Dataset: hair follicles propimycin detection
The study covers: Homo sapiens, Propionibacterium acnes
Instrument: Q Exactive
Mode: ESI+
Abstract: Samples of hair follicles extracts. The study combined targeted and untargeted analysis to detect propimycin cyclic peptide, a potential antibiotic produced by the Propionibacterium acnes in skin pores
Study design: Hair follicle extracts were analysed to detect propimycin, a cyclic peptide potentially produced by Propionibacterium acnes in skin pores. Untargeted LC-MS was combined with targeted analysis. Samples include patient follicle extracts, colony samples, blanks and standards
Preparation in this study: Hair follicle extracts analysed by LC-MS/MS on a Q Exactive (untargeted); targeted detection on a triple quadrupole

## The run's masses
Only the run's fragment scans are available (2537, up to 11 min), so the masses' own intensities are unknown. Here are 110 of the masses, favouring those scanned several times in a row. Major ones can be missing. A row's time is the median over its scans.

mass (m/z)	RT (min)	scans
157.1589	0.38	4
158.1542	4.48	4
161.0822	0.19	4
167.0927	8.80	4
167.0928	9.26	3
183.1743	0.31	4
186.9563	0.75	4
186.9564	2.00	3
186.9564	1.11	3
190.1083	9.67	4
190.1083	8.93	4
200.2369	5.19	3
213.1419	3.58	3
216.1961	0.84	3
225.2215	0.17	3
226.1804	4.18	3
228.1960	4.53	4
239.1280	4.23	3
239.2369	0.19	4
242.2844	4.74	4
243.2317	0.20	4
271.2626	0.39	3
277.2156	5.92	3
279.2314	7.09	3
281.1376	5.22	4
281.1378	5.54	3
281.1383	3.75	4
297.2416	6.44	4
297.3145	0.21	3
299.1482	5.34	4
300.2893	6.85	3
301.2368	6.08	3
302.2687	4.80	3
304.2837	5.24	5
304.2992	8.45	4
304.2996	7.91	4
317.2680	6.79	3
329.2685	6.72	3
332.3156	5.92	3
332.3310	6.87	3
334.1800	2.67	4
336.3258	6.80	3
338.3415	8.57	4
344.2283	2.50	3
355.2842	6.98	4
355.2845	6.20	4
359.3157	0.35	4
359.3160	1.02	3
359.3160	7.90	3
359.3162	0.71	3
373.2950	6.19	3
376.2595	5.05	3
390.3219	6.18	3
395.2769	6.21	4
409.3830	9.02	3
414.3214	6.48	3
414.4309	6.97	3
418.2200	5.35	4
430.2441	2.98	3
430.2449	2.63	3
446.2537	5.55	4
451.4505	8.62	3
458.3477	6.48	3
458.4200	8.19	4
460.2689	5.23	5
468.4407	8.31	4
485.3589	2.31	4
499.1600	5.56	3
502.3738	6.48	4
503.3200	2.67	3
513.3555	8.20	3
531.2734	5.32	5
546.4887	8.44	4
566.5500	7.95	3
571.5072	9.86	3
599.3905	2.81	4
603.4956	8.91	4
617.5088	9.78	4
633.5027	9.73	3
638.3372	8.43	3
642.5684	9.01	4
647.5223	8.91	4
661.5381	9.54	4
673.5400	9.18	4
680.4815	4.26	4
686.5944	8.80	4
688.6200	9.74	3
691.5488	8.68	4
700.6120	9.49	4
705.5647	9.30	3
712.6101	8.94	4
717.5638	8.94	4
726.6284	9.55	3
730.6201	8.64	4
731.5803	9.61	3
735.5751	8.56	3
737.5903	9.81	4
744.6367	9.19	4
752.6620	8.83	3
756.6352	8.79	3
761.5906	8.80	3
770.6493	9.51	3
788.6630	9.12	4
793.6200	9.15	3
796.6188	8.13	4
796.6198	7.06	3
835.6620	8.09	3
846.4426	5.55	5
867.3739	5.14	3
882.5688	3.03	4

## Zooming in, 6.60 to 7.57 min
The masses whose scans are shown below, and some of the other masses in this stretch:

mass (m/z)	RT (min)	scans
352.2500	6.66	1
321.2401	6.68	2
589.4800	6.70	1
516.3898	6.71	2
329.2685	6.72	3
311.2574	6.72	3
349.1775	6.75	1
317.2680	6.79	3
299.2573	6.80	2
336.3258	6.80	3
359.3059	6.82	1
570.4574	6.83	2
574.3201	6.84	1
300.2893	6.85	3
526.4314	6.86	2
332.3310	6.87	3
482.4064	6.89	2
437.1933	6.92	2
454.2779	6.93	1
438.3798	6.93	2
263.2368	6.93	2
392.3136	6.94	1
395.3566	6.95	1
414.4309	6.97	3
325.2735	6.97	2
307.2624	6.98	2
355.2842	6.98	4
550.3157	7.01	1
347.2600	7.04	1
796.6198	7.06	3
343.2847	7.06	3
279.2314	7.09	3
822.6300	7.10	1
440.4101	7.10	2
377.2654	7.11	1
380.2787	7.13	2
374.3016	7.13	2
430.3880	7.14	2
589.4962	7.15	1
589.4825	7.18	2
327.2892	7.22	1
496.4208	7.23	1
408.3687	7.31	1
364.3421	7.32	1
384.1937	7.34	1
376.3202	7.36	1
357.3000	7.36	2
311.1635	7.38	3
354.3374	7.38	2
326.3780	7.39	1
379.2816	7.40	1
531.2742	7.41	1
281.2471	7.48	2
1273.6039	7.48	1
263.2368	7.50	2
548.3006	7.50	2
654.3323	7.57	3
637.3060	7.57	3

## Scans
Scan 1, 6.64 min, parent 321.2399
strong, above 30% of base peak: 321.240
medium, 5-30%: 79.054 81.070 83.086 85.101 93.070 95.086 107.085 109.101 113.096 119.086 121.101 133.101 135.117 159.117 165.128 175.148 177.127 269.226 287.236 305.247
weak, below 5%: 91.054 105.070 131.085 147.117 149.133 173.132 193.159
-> Ion formula probably C18H34NaO3+. A better scan would help confirm this.
Peaks:
79.054 C6H7+
81.070 C6H9+
83.086 C6H11+
85.101 C6H13+
91.054 C7H7+
93.070 C7H9+
95.086 C7H11+
105.070 C8H9+
107.085 C8H11+
109.101 C8H13+
113.096 C7H13O+
119.086 C9H11+
131.085 C10H11+
133.101 C10H13+
147.117 C11H15+
149.133 C11H17+
159.117 C12H15+
165.128 C11H17O+
173.132 C13H17+
175.148 C13H19+
193.159 C13H21O+
321.240 C18H34NaO3+ (precursor)

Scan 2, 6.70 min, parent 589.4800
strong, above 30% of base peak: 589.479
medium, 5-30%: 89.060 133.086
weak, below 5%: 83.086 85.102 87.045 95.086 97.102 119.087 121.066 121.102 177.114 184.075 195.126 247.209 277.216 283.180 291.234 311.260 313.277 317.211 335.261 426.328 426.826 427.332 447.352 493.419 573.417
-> Ion formula probably C35H66NaO5+.
Peaks:
83.086 C6H11+
85.102 C6H13+
87.045 C4H7O2+
95.086 C7H11+
97.102 C7H13+
121.066 C8H9O+
277.216 C18H29O2+
589.479 C35H66NaO5+ (precursor)

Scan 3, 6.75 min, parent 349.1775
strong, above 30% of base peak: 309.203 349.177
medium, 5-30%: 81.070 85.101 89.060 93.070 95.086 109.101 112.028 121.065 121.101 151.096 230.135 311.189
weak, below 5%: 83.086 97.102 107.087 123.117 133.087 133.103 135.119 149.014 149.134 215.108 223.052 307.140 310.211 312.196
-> Fragments with one fitting formula: 109.101 C8H13+, 97.102 C7H13+, 95.086 C7H11+, 93.070 C7H9+, 89.060 C4H9O2+, 85.101 C6H13+, 83.086 C6H11+, 81.070 C6H9+. Often a marker: 89.060 (polyethylene glycol unit); isomers are possible.

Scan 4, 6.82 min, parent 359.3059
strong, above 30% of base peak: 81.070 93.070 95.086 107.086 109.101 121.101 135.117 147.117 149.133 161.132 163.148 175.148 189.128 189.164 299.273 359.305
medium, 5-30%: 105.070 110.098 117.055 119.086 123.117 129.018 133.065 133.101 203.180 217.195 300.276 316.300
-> Formula candidates: C23H39N2O+ 0.52. Top candidate: [M+H]+ of C23H38N2O. Under C23H39N2O+: assigned ions: 316.300 C22H38N+, 299.273 C22H35+, 217.195 C16H25+, 203.180 C15H23+, 189.164 C14H21+, 189.128 C13H17O+, 175.148 C13H19+, 163.148 C12H19+, 161.132 C12H17+, 149.133 C11H17+, 147.117 C11H15+, 133.101 C10H13+, 133.065 C9H9O+, 119.086 C9H11+, 109.101 C8H13+, 107.086 C8H11+, 105.070 C8H9+, 95.086 C7H11+, 93.070 C7H9+, 81.070 C6H9+. Mass differences fit HNCO to 316.300.

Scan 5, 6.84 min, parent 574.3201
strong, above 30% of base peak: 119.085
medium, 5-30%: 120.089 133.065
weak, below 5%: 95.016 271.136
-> Formula candidates: C32H48NO6S+ 0.35. Fragments with one fitting formula: 119.085 C9H11+.

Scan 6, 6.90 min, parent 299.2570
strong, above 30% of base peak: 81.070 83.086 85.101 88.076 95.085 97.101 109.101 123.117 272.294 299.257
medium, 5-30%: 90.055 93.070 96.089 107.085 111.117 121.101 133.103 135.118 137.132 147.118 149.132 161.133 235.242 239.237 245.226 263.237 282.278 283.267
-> Ion formula probably C18H35O3+.
Peaks:
81.070 C6H9+
83.086 C6H11+
85.101 C6H13+
93.070 C7H9+
95.085 C7H11+
97.101 C7H13+
107.085 C8H11+
109.101 C8H13+
111.117 C8H15+
137.132 C10H17+
149.132 C11H17+
161.133 C12H17+
235.242 C17H31+ (CH2O2 + H2O lost)
239.237 C16H31O+ (C2H4O2 lost)
245.226 C18H29+ (3 H2O lost)
263.237 C18H31O+ (2 H2O lost)
299.257 C18H35O3+ (precursor)

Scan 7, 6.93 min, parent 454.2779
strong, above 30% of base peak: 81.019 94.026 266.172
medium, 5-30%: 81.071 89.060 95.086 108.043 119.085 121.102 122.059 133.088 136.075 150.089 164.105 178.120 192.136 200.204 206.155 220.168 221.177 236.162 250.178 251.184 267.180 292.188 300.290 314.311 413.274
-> Ion formula probably C22H41NNaO7+.
Peaks:
81.071 C6H9+
89.060 C4H9O2+
94.026 C3H5NNaO+
95.086 C7H11+
119.085 C9H11+
136.075 C8H10NO+
150.089 C7H13NNaO+
164.105 C8H15NNaO+
178.120 C9H17NNaO+
192.136 C10H19NNaO+
206.155 C13H20NO+
220.168 C12H23NNaO+
221.177 C14H23NO+•
236.162 C12H23NNaO2+
250.178 C13H25NNaO2+
251.184 C12H27O5+
266.172 C13H25NNaO3+
267.180 C12H27O6+
292.188 C15H27NNaO3+
300.290 C18H38NO2+

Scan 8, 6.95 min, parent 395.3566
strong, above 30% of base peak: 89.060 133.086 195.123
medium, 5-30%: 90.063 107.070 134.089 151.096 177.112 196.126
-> Ion C21H48NO5+, likely [M+NH4]+ of C21H44O5; structure open. Class: Organooxygen compounds. What was isolated is the M+1 isotope of that ion.

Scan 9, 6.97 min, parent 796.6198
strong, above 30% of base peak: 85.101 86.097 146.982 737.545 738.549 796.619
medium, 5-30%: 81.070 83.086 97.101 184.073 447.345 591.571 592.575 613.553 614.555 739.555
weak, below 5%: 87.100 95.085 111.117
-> Ion C44H88NNaO7P+, likely [M+Na]+ of C44H88NO7P; structure open.
Peaks:
81.070 C6H9+
83.086 C6H11+
85.101 C6H13+
86.097 C5H12N+
95.085 C7H11+
97.101 C7H13+
111.117 C8H15+
146.982 C2H5NaO4P+
447.345 C26H48NaO4+
737.545 C41H79NaO7P+ (C3H9N lost)
796.619 C44H88NNaO7P+ (precursor)

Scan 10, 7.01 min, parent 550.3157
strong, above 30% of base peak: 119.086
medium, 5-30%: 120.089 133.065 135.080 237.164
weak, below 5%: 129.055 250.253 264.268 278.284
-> Ion formula probably C26H49NO9P+. This spectrum alone may not be enough to confirm it.
Peaks:
119.086 C9H11+
133.065 C9H9O+
135.080 C9H11O+
237.164 C18H21+
264.268 C18H34N+

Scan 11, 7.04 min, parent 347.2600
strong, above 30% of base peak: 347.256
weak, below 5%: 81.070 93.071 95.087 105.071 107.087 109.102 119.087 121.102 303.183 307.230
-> Composition C22H35O3+; not identified further. A better scan would help confirm this.

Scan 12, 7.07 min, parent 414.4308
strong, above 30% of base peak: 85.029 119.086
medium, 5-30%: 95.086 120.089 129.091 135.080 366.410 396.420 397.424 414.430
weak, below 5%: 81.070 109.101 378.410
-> Ion C26H56NO2+, likely [M+H]+ of C26H55NO2; structure open.

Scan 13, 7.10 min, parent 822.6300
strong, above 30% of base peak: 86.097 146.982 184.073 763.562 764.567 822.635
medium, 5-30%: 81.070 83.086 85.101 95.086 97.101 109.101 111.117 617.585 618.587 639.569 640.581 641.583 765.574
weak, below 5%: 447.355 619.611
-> Fragments with one fitting formula: 111.117 C8H15+, 109.101 C8H13+, 97.101 C7H13+, 95.086 C7H11+, 86.097 C5H12N+, 85.101 C6H13+, 83.086 C6H11+, 81.070 C6H9+.

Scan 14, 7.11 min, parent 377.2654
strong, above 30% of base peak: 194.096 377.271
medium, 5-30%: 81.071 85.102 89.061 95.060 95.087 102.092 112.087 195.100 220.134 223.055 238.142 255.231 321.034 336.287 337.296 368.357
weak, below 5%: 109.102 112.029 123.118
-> Fragments with one fitting formula: 112.087 C5H10N3+, 95.060 C5H7N2+, 89.061 C4H9O2+, 85.102 C6H13+, 81.071 C6H9+.

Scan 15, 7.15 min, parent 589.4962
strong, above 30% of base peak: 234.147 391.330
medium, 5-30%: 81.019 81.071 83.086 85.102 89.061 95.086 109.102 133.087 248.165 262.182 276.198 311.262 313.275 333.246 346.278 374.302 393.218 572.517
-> Fragments with one fitting formula: 89.061 C4H9O2+, 85.102 C6H13+, 83.086 C6H11+, 81.071 C6H9+. Often a marker: 89.061 (polyethylene glycol unit); isomers are possible.

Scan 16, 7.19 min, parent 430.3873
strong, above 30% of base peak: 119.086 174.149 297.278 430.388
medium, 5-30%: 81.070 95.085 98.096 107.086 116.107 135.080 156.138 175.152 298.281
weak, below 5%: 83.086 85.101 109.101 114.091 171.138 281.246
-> Ion C25H52NO4+, likely [M+H]+ of C25H51NO4; structure open.
Peaks:
81.070 C6H9+
85.101 C6H13+
95.085 C7H11+
98.096 C6H12N+
107.086 C8H11+
109.101 C8H13+
116.107 C6H14NO+
119.086 C9H11+
135.080 C9H11O+
156.138 C9H18NO+
171.138 C10H19O2+
174.149 C9H20NO2+
297.278 C19H37O2+
430.388 C25H52NO4+ (precursor)
Structure candidates for C25H51NO4 [M+H]+, most likely first:
CCCCCCCCCCCCCCCC(=O)OC(C)CN(CC(C)O)CC(C)O (in silico) 19%
something else 81%

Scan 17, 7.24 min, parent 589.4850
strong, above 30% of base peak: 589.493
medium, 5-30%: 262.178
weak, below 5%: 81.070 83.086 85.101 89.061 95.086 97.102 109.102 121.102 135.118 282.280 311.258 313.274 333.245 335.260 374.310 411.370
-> Fragments with one fitting formula: 95.086 C7H11+, 89.061 C4H9O2+, 85.101 C6H13+, 83.086 C6H11+, 81.070 C6H9+.

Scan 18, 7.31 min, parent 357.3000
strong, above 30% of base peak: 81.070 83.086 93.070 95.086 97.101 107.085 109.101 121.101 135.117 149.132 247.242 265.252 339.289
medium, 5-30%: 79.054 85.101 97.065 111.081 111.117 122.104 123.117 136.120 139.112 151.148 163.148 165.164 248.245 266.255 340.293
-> Lipid MG 18:1 (C21H40O4, [M+H]+), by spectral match. Double-bond position and branching are not determined.
Peaks:
79.054 C6H7+
81.070 C6H9+
83.086 C6H11+
85.101 C6H13+
93.070 C7H9+
95.086 C7H11+
97.065 C6H9O+
97.101 C7H13+
107.085 C8H11+
109.101 C8H13+
111.081 C7H11O+
111.117 C8H15+
139.112 C9H15O+
149.132 C11H17+
151.148 C11H19+
163.148 C12H19+
165.164 C12H21+
247.242 C18H31+
265.252 C18H33O+ (C3H8O3 lost)
339.289 C21H39O3+ (H2O lost)

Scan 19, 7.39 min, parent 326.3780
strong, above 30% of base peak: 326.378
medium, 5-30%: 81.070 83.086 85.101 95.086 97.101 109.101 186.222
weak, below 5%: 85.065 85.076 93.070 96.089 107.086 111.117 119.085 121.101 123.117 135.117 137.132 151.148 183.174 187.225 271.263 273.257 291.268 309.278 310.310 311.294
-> Ion formula probably C22H48N+. A better scan would help confirm this.

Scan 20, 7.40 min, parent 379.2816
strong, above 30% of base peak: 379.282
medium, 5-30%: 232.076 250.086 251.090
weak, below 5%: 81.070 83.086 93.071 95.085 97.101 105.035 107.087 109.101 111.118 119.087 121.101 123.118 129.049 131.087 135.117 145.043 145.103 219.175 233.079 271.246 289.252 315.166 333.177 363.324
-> Elutes with scan 18, and together they fit one molecule, C21H40O4, as [M+H]+ there and [M+Na]+ here. That would make the ion C21H40NaO4+.

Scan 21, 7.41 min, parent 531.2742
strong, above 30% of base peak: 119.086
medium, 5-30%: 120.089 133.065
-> Formula candidates: C25H43N2O8S+ 0.09. Fragments with one fitting formula: 119.086 C9H11+.

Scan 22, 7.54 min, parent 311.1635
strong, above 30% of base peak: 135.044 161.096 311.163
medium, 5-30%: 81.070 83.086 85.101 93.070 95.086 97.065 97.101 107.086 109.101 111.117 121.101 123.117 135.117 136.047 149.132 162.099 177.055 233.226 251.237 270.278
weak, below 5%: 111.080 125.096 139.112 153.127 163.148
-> Likely Avobenzone, COc1ccc(C(=O)CC(=O)c2ccc(C(C)(C)C)cc2)cc1 or a close isomer (C20H22O3, [M+H]+).
Peaks:
81.070 C6H9+
83.086 C6H11+
85.101 C6H13+
93.070 C7H9+
95.086 C7H11+
97.065 C6H9O+
97.101 C7H13+
107.086 C8H11+
109.101 C8H13+
111.080 C7H11O+
111.117 C8H15+
135.044 C8H7O2+
139.112 C9H15O+
149.132 C11H17+
161.096 C11H13O+
163.148 C12H19+
177.055 C10H9O3+
311.163 C20H23O3+ (precursor)
Structure candidates for C20H22O3 [M+H]+, most likely first:
Avobenzone, COc1ccc(C(=O)CC(=O)c2ccc(C(C)(C)C)cc2)cc1 27%
something else 73%

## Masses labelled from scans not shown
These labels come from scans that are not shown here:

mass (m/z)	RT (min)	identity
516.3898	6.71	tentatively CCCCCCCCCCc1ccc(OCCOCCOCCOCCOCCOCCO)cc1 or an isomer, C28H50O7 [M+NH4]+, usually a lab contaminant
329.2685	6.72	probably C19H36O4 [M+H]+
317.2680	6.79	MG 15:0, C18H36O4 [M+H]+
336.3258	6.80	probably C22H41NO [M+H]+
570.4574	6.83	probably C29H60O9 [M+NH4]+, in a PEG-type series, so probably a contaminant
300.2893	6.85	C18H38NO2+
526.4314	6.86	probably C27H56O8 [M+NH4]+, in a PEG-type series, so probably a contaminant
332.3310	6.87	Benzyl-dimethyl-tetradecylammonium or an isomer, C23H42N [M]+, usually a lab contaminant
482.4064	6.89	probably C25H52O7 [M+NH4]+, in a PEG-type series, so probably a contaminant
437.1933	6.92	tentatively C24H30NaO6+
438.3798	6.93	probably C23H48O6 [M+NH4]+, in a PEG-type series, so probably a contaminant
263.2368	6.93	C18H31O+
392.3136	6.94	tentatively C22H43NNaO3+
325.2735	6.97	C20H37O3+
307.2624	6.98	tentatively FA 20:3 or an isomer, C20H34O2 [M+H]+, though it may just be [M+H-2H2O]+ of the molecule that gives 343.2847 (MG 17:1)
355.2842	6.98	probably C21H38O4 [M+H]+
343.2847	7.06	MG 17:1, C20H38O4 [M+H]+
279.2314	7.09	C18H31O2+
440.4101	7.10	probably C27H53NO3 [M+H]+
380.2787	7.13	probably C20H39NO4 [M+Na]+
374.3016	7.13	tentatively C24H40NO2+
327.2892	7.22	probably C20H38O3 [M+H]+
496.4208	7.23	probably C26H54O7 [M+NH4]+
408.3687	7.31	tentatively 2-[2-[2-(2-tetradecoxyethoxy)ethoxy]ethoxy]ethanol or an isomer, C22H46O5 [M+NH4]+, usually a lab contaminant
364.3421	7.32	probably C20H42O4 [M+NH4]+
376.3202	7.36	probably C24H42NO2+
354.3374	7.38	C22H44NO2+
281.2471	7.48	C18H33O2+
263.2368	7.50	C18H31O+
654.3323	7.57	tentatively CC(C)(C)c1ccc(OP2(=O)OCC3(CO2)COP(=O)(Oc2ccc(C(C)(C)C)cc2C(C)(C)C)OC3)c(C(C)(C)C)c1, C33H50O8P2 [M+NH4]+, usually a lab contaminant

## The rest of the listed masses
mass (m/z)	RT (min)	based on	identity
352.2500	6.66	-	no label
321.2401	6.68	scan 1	tentatively C18H34NaO3+
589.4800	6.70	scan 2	tentatively C35H66NaO5+
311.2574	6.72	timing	probably [M+H-H2O]+ of the molecule that gives 329.2685 (C19H36O4)
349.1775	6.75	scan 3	no label
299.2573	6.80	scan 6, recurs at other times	tentatively C18H35O3+ (perhaps background, or a peak's tail)
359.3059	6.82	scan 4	no label
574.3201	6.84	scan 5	no label
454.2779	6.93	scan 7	tentatively C22H41NNaO7+
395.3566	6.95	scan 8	perhaps an isotope peak of C21H48NO5+
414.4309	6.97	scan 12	probably C26H55NO2 [M+H]+
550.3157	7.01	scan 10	tentatively C26H49NO9P+
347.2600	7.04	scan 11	probably C22H35O3+
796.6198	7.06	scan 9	probably C44H88NO7P [M+Na]+
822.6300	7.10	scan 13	no label
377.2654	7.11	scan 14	no label
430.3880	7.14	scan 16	probably C25H51NO4 [M+H]+
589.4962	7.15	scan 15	no label
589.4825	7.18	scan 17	no label
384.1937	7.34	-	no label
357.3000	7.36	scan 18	putatively MG 18:1, C21H40O4 [M+H]+
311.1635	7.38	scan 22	likely Avobenzone or an isomer, C20H22O3 [M+H]+
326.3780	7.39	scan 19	tentatively C22H48N+
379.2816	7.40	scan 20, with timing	probably [M+Na]+ of the molecule that gives 357.3000 (putatively MG 18:1)
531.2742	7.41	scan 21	no label
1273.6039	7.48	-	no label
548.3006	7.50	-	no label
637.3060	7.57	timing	probably [M+H]+ of the molecule that gives 654.3323 (C33H50O8P2), usually a lab contaminant

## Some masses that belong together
- At 6.72 min, 2 masses probably come from one molecule, C19H36O4: 329.2685 [M+H]+ and 311.2574 [M+H-H2O]+.
- At 7.36 min, 2 masses probably come from one molecule, putatively MG 18:1 (C21H40O4): 357.3000 [M+H]+ and 379.2816 [M+Na]+.
- At 7.57 min, 2 masses probably come from one molecule, tentatively CC(C)(C)c1ccc(OP2(=O)OCC3(CO2)COP(=O)(Oc2ccc(C(C)(C)C)cc2C(C)(C)C)OC3)c(C(C)(C)C)c1 (C33H50O8P2), usually a lab contaminant: 654.3323 [M+NH4]+ and 637.3060 [M+H]+.